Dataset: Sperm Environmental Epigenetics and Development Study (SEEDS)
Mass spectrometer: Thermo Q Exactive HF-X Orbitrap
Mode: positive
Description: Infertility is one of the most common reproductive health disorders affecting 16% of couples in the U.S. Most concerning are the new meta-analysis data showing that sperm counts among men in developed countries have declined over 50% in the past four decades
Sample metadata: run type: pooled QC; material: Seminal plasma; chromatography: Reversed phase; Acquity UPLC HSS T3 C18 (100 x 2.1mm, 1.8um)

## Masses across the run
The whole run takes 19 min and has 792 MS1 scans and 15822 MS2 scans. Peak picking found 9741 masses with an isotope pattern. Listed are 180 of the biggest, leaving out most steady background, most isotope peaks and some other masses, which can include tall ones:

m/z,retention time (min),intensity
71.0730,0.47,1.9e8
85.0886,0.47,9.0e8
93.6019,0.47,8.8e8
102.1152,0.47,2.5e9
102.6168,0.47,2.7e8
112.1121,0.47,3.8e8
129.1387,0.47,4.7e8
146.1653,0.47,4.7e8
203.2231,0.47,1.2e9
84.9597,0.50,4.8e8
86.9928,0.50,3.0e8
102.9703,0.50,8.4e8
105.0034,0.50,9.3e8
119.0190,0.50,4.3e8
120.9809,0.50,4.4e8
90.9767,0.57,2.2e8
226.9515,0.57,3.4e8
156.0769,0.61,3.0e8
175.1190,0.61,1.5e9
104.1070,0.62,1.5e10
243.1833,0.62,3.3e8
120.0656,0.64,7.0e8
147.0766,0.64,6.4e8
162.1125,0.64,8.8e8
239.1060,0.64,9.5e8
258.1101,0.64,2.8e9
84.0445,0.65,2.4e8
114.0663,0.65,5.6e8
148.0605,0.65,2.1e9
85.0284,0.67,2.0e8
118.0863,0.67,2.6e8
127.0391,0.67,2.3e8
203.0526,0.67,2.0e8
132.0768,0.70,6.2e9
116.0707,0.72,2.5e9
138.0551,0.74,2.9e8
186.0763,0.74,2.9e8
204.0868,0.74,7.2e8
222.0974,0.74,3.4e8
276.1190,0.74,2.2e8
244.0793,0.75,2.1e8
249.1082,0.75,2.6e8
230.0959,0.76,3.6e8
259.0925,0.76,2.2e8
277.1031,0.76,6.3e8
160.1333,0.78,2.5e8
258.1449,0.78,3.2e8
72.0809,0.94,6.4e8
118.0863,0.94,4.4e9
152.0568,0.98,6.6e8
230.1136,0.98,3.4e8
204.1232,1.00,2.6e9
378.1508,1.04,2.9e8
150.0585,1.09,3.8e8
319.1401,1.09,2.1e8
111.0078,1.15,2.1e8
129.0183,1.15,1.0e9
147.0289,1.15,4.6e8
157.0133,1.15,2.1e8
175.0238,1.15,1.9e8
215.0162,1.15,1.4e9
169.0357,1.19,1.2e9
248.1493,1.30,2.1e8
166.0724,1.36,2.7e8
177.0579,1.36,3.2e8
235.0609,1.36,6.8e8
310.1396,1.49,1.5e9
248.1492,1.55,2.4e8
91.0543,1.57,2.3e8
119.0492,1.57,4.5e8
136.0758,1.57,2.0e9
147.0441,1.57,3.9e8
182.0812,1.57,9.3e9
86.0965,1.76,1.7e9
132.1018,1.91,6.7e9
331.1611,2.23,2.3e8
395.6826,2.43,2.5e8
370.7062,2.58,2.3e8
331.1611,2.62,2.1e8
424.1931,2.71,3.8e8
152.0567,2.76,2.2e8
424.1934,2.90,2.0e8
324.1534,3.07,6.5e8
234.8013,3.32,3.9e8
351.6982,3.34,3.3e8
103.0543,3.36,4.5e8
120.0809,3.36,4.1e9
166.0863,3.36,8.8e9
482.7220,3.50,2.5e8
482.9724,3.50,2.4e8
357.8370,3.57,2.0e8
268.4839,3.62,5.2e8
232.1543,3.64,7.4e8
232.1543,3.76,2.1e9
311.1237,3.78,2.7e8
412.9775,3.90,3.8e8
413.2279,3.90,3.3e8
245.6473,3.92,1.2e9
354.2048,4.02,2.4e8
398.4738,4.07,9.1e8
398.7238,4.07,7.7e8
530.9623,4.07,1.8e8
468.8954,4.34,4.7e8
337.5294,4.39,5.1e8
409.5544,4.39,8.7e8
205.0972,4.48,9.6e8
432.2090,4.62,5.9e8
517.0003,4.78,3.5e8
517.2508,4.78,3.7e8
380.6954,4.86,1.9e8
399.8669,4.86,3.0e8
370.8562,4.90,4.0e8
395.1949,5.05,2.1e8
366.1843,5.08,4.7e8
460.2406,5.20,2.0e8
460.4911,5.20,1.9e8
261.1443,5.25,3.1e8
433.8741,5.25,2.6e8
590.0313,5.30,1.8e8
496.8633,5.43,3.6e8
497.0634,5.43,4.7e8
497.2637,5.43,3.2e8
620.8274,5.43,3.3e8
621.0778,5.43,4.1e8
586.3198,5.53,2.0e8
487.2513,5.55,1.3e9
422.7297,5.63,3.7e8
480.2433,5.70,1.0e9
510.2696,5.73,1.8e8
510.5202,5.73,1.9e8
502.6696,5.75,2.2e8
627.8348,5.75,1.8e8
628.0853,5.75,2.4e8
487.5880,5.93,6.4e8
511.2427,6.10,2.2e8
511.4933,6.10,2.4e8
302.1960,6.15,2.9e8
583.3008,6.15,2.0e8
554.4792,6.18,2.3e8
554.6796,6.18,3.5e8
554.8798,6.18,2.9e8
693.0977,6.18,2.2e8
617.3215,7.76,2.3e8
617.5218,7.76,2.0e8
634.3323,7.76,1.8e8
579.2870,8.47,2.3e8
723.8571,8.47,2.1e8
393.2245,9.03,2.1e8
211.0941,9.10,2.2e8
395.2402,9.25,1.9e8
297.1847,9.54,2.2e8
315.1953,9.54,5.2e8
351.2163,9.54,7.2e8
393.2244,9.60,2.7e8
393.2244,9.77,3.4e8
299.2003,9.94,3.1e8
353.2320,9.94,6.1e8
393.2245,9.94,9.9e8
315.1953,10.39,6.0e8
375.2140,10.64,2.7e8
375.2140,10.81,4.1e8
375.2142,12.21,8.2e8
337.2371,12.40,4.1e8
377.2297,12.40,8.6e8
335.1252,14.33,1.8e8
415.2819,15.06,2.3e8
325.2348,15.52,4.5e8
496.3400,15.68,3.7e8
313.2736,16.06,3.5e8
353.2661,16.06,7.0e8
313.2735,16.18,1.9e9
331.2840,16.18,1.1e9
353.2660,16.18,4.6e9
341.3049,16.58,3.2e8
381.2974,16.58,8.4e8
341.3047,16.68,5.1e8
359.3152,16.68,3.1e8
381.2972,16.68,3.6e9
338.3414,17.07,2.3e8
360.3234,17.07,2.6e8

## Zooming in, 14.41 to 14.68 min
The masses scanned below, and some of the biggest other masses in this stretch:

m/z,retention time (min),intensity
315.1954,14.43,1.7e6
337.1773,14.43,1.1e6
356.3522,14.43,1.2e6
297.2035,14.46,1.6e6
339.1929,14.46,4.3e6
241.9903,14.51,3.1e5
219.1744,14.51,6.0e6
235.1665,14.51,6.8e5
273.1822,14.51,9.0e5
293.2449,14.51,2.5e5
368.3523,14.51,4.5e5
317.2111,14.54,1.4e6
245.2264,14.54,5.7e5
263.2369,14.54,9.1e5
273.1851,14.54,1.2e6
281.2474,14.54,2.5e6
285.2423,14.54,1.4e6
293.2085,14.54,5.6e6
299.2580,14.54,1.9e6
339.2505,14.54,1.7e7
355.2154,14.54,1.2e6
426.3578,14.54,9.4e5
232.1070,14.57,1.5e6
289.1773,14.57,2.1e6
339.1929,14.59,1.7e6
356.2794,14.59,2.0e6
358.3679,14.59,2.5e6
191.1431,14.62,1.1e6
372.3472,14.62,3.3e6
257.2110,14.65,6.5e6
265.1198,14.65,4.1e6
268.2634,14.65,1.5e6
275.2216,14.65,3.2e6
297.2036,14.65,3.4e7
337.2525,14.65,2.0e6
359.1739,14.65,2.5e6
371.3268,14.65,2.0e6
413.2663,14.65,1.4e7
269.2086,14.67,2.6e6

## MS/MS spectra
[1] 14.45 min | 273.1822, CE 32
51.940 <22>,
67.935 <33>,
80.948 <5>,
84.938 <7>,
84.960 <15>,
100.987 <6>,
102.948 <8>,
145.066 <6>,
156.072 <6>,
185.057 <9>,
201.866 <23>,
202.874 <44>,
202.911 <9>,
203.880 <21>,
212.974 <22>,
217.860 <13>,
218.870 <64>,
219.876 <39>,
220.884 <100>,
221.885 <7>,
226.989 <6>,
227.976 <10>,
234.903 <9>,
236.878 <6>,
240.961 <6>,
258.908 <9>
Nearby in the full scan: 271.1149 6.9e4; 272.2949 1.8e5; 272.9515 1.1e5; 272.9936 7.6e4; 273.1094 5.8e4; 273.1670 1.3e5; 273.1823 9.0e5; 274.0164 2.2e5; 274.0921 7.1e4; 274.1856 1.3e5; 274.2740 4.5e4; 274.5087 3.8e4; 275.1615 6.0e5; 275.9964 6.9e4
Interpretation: Reads as inorganic or metal-containing ion. Estimated probability 0.80.

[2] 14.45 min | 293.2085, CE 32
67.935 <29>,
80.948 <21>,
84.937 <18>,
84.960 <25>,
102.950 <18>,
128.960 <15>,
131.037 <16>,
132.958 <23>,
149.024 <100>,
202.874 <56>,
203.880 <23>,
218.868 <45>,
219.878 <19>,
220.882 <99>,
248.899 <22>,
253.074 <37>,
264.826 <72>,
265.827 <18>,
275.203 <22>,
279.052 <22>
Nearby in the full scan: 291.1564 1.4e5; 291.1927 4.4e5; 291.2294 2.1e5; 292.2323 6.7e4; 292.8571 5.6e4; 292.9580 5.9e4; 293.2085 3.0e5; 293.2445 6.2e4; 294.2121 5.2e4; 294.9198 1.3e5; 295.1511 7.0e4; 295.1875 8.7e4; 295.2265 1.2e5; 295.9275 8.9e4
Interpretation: Reads as inorganic or metal-containing ion. Estimated probability 0.80.

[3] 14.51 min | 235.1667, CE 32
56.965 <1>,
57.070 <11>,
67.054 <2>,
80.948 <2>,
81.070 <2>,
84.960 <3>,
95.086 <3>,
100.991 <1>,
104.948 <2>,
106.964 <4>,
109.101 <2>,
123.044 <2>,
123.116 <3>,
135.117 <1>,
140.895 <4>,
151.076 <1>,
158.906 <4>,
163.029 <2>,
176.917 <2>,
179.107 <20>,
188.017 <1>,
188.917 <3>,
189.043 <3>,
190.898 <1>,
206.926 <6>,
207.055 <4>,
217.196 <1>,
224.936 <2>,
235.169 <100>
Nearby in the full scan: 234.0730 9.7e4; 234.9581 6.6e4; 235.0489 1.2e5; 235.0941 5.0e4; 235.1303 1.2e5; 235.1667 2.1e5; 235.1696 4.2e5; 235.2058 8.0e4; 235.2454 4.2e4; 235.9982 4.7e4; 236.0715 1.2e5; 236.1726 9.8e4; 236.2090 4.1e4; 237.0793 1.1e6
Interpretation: Composition C15H23O2+; not identified further. Estimated probability 0.92.
Structure candidates for C15H22O2 [M+H]+, most likely first:
7% 3,5-Ditert-butyl-4-hydroxybenzaldehyde, CC(C)(C)c1cc(C=O)cc(C(C)(C)C)c1O
4% 3,5-Di-tert-butylsalicylaldehyde, CC(C)(C)c1cc(C=O)c(O)c(C(C)(C)C)c1
89% none of these
Peak assignments:
57.070 C4H9+
67.054 C5H7+
81.070 C6H9+
95.086 C7H11+
109.101 C8H13+
123.044 C7H7O2+
123.116 C9H15+
135.117 C10H15+
151.076 C9H11O2+ (loss of C6H12)
179.107 C11H15O2+ (loss of C4H8)
235.169 C15H23O2+ (precursor)

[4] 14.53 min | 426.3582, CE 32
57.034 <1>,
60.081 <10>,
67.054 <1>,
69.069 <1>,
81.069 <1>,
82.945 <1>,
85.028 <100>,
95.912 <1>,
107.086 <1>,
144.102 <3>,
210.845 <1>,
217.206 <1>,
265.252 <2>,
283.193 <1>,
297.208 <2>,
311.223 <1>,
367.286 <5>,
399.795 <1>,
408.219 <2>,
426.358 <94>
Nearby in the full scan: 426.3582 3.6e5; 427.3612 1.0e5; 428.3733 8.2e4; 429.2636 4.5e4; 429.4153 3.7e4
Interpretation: Composition C25H48NO4+; not identified further. Estimated probability 1.00.
Peak assignments:
60.081 C3H10N+
85.028 C4H5O2+
367.286 C22H39O4+ (loss of C3H9N)
426.358 C25H48NO4+ (precursor)

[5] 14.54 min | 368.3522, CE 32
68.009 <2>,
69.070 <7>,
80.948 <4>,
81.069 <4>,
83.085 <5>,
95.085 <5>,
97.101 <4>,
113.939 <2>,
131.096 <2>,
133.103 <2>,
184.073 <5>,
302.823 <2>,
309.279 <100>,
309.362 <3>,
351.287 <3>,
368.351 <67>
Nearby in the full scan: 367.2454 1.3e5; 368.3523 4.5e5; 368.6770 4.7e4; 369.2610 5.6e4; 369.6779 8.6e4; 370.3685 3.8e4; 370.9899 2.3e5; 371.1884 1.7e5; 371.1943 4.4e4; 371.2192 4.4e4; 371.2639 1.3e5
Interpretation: A weak lead: FA 18:1 ester of choline, C23H46NO2, [M]+. Estimated probability 0.62.
Peak assignments:
69.070 C5H9+
83.085 C6H11+
95.085 C7H11+
97.101 C7H13+
309.279 C20H37O2+ (loss of C3H9N)
368.351 C23H46NO2+ (precursor)

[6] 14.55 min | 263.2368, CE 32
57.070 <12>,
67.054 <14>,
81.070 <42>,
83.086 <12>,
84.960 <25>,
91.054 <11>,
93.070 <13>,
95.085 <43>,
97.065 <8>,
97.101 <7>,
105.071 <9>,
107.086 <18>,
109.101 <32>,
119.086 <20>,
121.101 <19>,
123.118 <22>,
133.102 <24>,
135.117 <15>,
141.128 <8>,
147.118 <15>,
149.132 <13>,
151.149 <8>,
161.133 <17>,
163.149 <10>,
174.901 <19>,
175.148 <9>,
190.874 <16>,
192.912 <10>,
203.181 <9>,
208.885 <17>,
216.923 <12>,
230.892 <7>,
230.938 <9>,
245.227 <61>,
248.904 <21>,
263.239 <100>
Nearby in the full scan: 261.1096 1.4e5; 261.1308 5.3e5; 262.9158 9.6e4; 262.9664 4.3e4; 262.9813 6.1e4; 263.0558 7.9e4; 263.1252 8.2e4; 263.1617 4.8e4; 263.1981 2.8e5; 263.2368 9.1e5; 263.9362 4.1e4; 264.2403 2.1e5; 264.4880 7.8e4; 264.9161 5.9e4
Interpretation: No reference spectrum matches. Formula candidates: C18H31O+ 0.94. If C18H31O+: peaks explained: 245.227 C18H29+, 175.148 C13H19+, 163.149 C12H19+, 161.133 C12H17+, 149.132 C11H17+, 141.128 C9H17O+, 135.117 C10H15+, 133.102 C10H13+, 123.118 C9H15+, 121.101 C9H13+, 119.086 C9H11+, 109.101 C8H13+, 107.086 C8H11+, 97.101 C7H13+, 97.065 C6H9O+, 95.085 C7H11+, 93.070 C7H9+, 91.054 C7H7+, 83.086 C6H11+, 81.070 C6H9+, 67.054 C5H7+, 57.070 C4H9+. Losses from the precursor: H2O to 245.227.

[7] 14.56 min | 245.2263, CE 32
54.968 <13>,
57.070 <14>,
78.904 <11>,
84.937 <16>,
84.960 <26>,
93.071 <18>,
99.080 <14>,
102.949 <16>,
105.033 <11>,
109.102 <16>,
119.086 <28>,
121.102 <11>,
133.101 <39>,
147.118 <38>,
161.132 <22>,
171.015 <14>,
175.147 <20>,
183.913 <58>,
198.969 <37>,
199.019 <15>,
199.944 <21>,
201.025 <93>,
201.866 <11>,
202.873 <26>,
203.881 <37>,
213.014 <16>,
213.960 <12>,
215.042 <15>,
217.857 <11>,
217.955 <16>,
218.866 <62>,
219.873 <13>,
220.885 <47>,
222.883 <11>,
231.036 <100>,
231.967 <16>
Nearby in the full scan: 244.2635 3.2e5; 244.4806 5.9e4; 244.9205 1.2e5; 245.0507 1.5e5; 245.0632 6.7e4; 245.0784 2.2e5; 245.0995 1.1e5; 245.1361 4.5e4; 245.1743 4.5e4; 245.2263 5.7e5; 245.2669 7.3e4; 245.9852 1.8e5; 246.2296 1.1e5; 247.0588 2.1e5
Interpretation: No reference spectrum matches. Formula: undetermined. Low-mass fragments fit 161.132 C12H17+, 133.101 C10H13+, 119.086 C9H11+, 109.102 C8H13+, 57.070 C4H9+. The spectrum may be mixed.

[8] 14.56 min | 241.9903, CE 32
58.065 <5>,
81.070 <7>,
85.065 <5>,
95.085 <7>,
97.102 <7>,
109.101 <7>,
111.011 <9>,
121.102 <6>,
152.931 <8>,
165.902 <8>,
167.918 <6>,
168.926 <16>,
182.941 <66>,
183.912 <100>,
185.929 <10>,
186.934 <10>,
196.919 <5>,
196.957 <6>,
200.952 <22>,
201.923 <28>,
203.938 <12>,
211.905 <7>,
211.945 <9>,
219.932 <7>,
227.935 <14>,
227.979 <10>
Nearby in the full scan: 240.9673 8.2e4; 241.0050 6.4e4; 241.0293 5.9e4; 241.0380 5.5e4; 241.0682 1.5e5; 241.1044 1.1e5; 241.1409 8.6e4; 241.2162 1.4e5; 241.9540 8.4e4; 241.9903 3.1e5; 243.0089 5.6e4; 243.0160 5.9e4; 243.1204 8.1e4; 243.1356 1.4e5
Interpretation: Reads as inorganic or metal-containing ion. Estimated probability 0.80.

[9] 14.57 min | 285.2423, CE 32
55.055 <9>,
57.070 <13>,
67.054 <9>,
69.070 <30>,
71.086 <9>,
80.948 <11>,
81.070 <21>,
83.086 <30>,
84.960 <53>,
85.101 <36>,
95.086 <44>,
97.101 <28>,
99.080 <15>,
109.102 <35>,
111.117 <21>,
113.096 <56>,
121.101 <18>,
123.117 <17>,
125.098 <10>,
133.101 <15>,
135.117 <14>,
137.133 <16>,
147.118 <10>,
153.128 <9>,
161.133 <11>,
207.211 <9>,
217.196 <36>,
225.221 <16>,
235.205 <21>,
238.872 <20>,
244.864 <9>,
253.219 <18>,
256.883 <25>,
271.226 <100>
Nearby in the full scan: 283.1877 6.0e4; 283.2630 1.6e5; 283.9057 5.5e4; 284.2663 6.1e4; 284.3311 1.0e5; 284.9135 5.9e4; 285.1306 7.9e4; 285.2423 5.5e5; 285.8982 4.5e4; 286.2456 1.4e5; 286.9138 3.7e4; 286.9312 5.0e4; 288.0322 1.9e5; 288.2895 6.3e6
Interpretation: C17H33O3+; most likely C17H32O3 as [M+H]+. No structure assigned. Estimated probability 0.89.
Peak assignments:
55.055 C4H7+
57.070 C4H9+
67.054 C5H7+
69.070 C5H9+
71.086 C5H11+
81.070 C6H9+
83.086 C6H11+
85.101 C6H13+
95.086 C7H11+
97.101 C7H13+
99.080 C6H11O+
109.102 C8H13+
111.117 C8H15+
113.096 C7H13O+
121.101 C9H13+
123.117 C9H15+
133.101 C10H13+
135.117 C10H15+
137.133 C10H17+
147.118 C11H15+
153.128 C10H17O+
207.211 C15H27+ (loss of C2H6O3)
217.196 C16H25+
225.221 C15H29O+ (loss of C2H4O2)
235.205 C16H27O+

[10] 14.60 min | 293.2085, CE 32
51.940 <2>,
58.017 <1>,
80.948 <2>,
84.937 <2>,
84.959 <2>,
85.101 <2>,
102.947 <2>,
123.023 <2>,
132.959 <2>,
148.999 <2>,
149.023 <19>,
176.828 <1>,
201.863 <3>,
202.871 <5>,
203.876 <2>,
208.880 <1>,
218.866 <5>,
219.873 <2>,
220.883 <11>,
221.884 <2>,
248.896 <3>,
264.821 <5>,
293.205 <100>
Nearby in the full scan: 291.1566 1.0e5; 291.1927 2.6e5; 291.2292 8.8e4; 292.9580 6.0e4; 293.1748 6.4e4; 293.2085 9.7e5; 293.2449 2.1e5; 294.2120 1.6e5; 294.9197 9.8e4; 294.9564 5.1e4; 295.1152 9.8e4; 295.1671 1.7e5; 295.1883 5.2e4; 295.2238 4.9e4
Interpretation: Reads as inorganic or metal-containing ion. Estimated probability 0.80.

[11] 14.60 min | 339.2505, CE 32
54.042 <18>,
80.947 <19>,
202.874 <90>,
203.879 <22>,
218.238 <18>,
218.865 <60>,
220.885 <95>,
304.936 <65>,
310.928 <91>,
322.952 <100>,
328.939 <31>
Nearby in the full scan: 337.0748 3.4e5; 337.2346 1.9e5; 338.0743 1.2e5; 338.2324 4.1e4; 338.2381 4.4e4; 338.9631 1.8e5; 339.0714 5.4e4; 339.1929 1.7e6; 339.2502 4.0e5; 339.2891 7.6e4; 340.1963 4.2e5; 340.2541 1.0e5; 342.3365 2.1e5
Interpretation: Composition C18H36NaO4+; not identified further. Another ion of the same compound would help confirm this. The spectrum may be mixed.

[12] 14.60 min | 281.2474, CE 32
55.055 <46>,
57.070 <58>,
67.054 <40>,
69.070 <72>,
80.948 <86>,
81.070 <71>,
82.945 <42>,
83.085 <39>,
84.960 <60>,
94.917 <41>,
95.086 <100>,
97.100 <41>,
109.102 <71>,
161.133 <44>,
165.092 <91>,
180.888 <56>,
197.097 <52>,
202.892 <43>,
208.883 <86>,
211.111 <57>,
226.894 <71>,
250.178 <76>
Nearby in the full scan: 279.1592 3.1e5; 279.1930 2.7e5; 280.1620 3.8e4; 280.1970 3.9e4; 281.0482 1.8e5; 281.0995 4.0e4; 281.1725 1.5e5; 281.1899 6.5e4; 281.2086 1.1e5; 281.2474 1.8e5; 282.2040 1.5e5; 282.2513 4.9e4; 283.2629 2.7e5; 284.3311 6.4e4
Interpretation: Composition C18H33O2+; not identified further. This scan alone may not settle the call. The spectrum may be mixed.

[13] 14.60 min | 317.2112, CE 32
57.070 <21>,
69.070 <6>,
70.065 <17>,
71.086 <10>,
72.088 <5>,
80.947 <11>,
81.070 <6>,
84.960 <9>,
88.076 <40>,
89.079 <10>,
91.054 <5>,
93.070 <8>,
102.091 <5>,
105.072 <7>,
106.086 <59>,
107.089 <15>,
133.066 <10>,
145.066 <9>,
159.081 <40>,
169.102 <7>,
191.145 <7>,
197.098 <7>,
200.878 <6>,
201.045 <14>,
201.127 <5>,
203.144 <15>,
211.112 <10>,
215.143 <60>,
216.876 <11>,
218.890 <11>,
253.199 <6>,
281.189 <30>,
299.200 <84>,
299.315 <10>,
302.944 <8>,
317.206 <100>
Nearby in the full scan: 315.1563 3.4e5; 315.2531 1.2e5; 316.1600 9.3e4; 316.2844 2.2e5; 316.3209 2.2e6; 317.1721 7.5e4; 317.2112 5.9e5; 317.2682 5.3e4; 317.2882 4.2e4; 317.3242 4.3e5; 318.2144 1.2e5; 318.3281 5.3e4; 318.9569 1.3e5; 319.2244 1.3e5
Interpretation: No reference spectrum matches. Formula: undetermined. Losses from the precursor: H2O to 299.200. Low-mass fragments fit 169.102 C13H13+, 106.086 C4H12NO2+, 102.091 C5H12NO+, 93.070 C7H9+, 91.054 C7H7+, 88.076 C4H10NO+, 81.070 C6H9+, 71.086 C5H11+, 70.065 C4H8N+, 69.070 C5H9+, 57.070 C4H9+. Possible markers: 70.065 (proline immonium). The spectrum may be mixed.

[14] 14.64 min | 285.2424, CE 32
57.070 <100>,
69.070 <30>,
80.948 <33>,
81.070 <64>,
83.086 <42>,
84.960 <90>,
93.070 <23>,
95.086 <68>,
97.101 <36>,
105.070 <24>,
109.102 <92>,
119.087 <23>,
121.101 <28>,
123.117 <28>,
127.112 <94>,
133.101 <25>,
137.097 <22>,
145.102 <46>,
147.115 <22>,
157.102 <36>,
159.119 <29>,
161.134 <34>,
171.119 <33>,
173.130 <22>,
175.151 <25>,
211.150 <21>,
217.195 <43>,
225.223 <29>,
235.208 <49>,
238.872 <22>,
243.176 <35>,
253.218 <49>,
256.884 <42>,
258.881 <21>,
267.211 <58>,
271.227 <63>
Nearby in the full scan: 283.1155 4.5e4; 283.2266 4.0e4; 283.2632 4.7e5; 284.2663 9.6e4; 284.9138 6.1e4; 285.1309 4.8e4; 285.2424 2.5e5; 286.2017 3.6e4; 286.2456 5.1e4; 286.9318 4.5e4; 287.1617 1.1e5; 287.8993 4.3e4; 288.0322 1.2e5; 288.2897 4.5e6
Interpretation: Composition C17H33O3+; not identified further. Estimated probability 0.96.
Peak assignments:
57.070 C4H9+
69.070 C5H9+
81.070 C6H9+
83.086 C6H11+
93.070 C7H9+
95.086 C7H11+
97.101 C7H13+
105.070 C8H9+
109.102 C8H13+
121.101 C9H13+
123.117 C9H15+
127.112 C8H15O+
133.101 C10H13+
137.097 C9H13O+
145.102 C11H13+
217.195 C16H25+
271.227 C16H31O3+ (loss of CH2)

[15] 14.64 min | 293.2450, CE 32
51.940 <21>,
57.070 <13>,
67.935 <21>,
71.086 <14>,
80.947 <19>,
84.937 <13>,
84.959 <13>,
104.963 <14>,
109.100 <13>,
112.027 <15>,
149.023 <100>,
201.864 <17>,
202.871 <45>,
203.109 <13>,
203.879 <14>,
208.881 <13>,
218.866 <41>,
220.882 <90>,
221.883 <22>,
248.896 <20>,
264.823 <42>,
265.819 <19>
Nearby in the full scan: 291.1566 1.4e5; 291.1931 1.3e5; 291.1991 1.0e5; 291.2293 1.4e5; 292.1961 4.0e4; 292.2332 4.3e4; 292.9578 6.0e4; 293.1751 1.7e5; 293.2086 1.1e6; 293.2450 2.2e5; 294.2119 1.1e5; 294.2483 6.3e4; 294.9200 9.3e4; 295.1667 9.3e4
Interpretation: Reads as inorganic or metal-containing ion. Estimated probability 0.80. The spectrum may be mixed.

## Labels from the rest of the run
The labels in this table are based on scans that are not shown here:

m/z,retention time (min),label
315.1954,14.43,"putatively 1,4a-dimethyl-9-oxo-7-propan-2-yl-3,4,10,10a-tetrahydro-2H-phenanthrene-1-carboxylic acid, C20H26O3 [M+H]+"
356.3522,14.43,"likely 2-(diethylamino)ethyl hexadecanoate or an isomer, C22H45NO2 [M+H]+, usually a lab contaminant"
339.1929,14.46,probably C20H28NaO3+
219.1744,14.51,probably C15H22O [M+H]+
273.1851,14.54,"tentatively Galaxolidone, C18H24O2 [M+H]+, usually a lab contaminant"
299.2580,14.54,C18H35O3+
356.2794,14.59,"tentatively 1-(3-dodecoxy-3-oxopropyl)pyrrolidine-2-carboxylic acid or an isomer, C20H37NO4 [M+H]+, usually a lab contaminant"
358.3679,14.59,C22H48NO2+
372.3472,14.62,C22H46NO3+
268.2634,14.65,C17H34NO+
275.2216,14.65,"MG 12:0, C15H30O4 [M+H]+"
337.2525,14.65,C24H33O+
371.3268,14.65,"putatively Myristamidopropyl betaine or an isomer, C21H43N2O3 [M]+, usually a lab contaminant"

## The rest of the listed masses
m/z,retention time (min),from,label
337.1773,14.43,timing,probably [M+Na]+ of the molecule that gives 315.1954 (C20H26O3)
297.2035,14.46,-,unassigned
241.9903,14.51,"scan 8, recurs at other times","probably an inorganic or metal-containing ion (perhaps background, or a peak's tail)"
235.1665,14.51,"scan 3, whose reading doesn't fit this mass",unassigned
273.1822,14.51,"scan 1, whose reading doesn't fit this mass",unassigned
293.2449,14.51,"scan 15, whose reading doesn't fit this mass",unassigned
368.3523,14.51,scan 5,"tentatively FA 18:1 ester of choline, C23H46NO2 [M]+"
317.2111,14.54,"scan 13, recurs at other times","unassigned (perhaps background, or a peak's tail)"
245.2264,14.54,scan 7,unassigned
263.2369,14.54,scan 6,unassigned
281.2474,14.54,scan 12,probably C18H33O2+ (the spectrum may be mixed)
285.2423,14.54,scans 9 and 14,probably C17H32O3 [M+H]+
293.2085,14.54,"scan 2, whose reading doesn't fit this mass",unassigned
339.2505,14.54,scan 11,probably C18H36NaO4+ (the spectrum may be mixed)
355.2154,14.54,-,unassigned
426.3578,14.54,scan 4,C25H48NO4+
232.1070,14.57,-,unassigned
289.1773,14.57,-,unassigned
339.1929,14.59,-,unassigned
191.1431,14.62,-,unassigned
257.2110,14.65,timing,probably [M+H-H2O]+ of the molecule that gives 275.2216 (MG 12:0)
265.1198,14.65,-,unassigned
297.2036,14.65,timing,probably [M+Na]+ of the molecule that gives 275.2216 (MG 12:0)
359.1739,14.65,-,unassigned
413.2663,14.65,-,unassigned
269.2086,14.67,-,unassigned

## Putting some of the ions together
- At 14.43 min, 2 masses probably come from one molecule, putatively 1,4a-dimethyl-9-oxo-7-propan-2-yl-3,4,10,10a-tetrahydro-2H-phenanthrene-1-carboxylic acid (C20H26O3): 315.1954 [M+H]+ and 337.1773 [M+Na]+.
- At 14.65 min, 3 masses probably come from one molecule, MG 12:0 (C15H30O4): 275.2216 [M+H]+, 297.2036 [M+Na]+ and 257.2110 [M+H-H2O]+.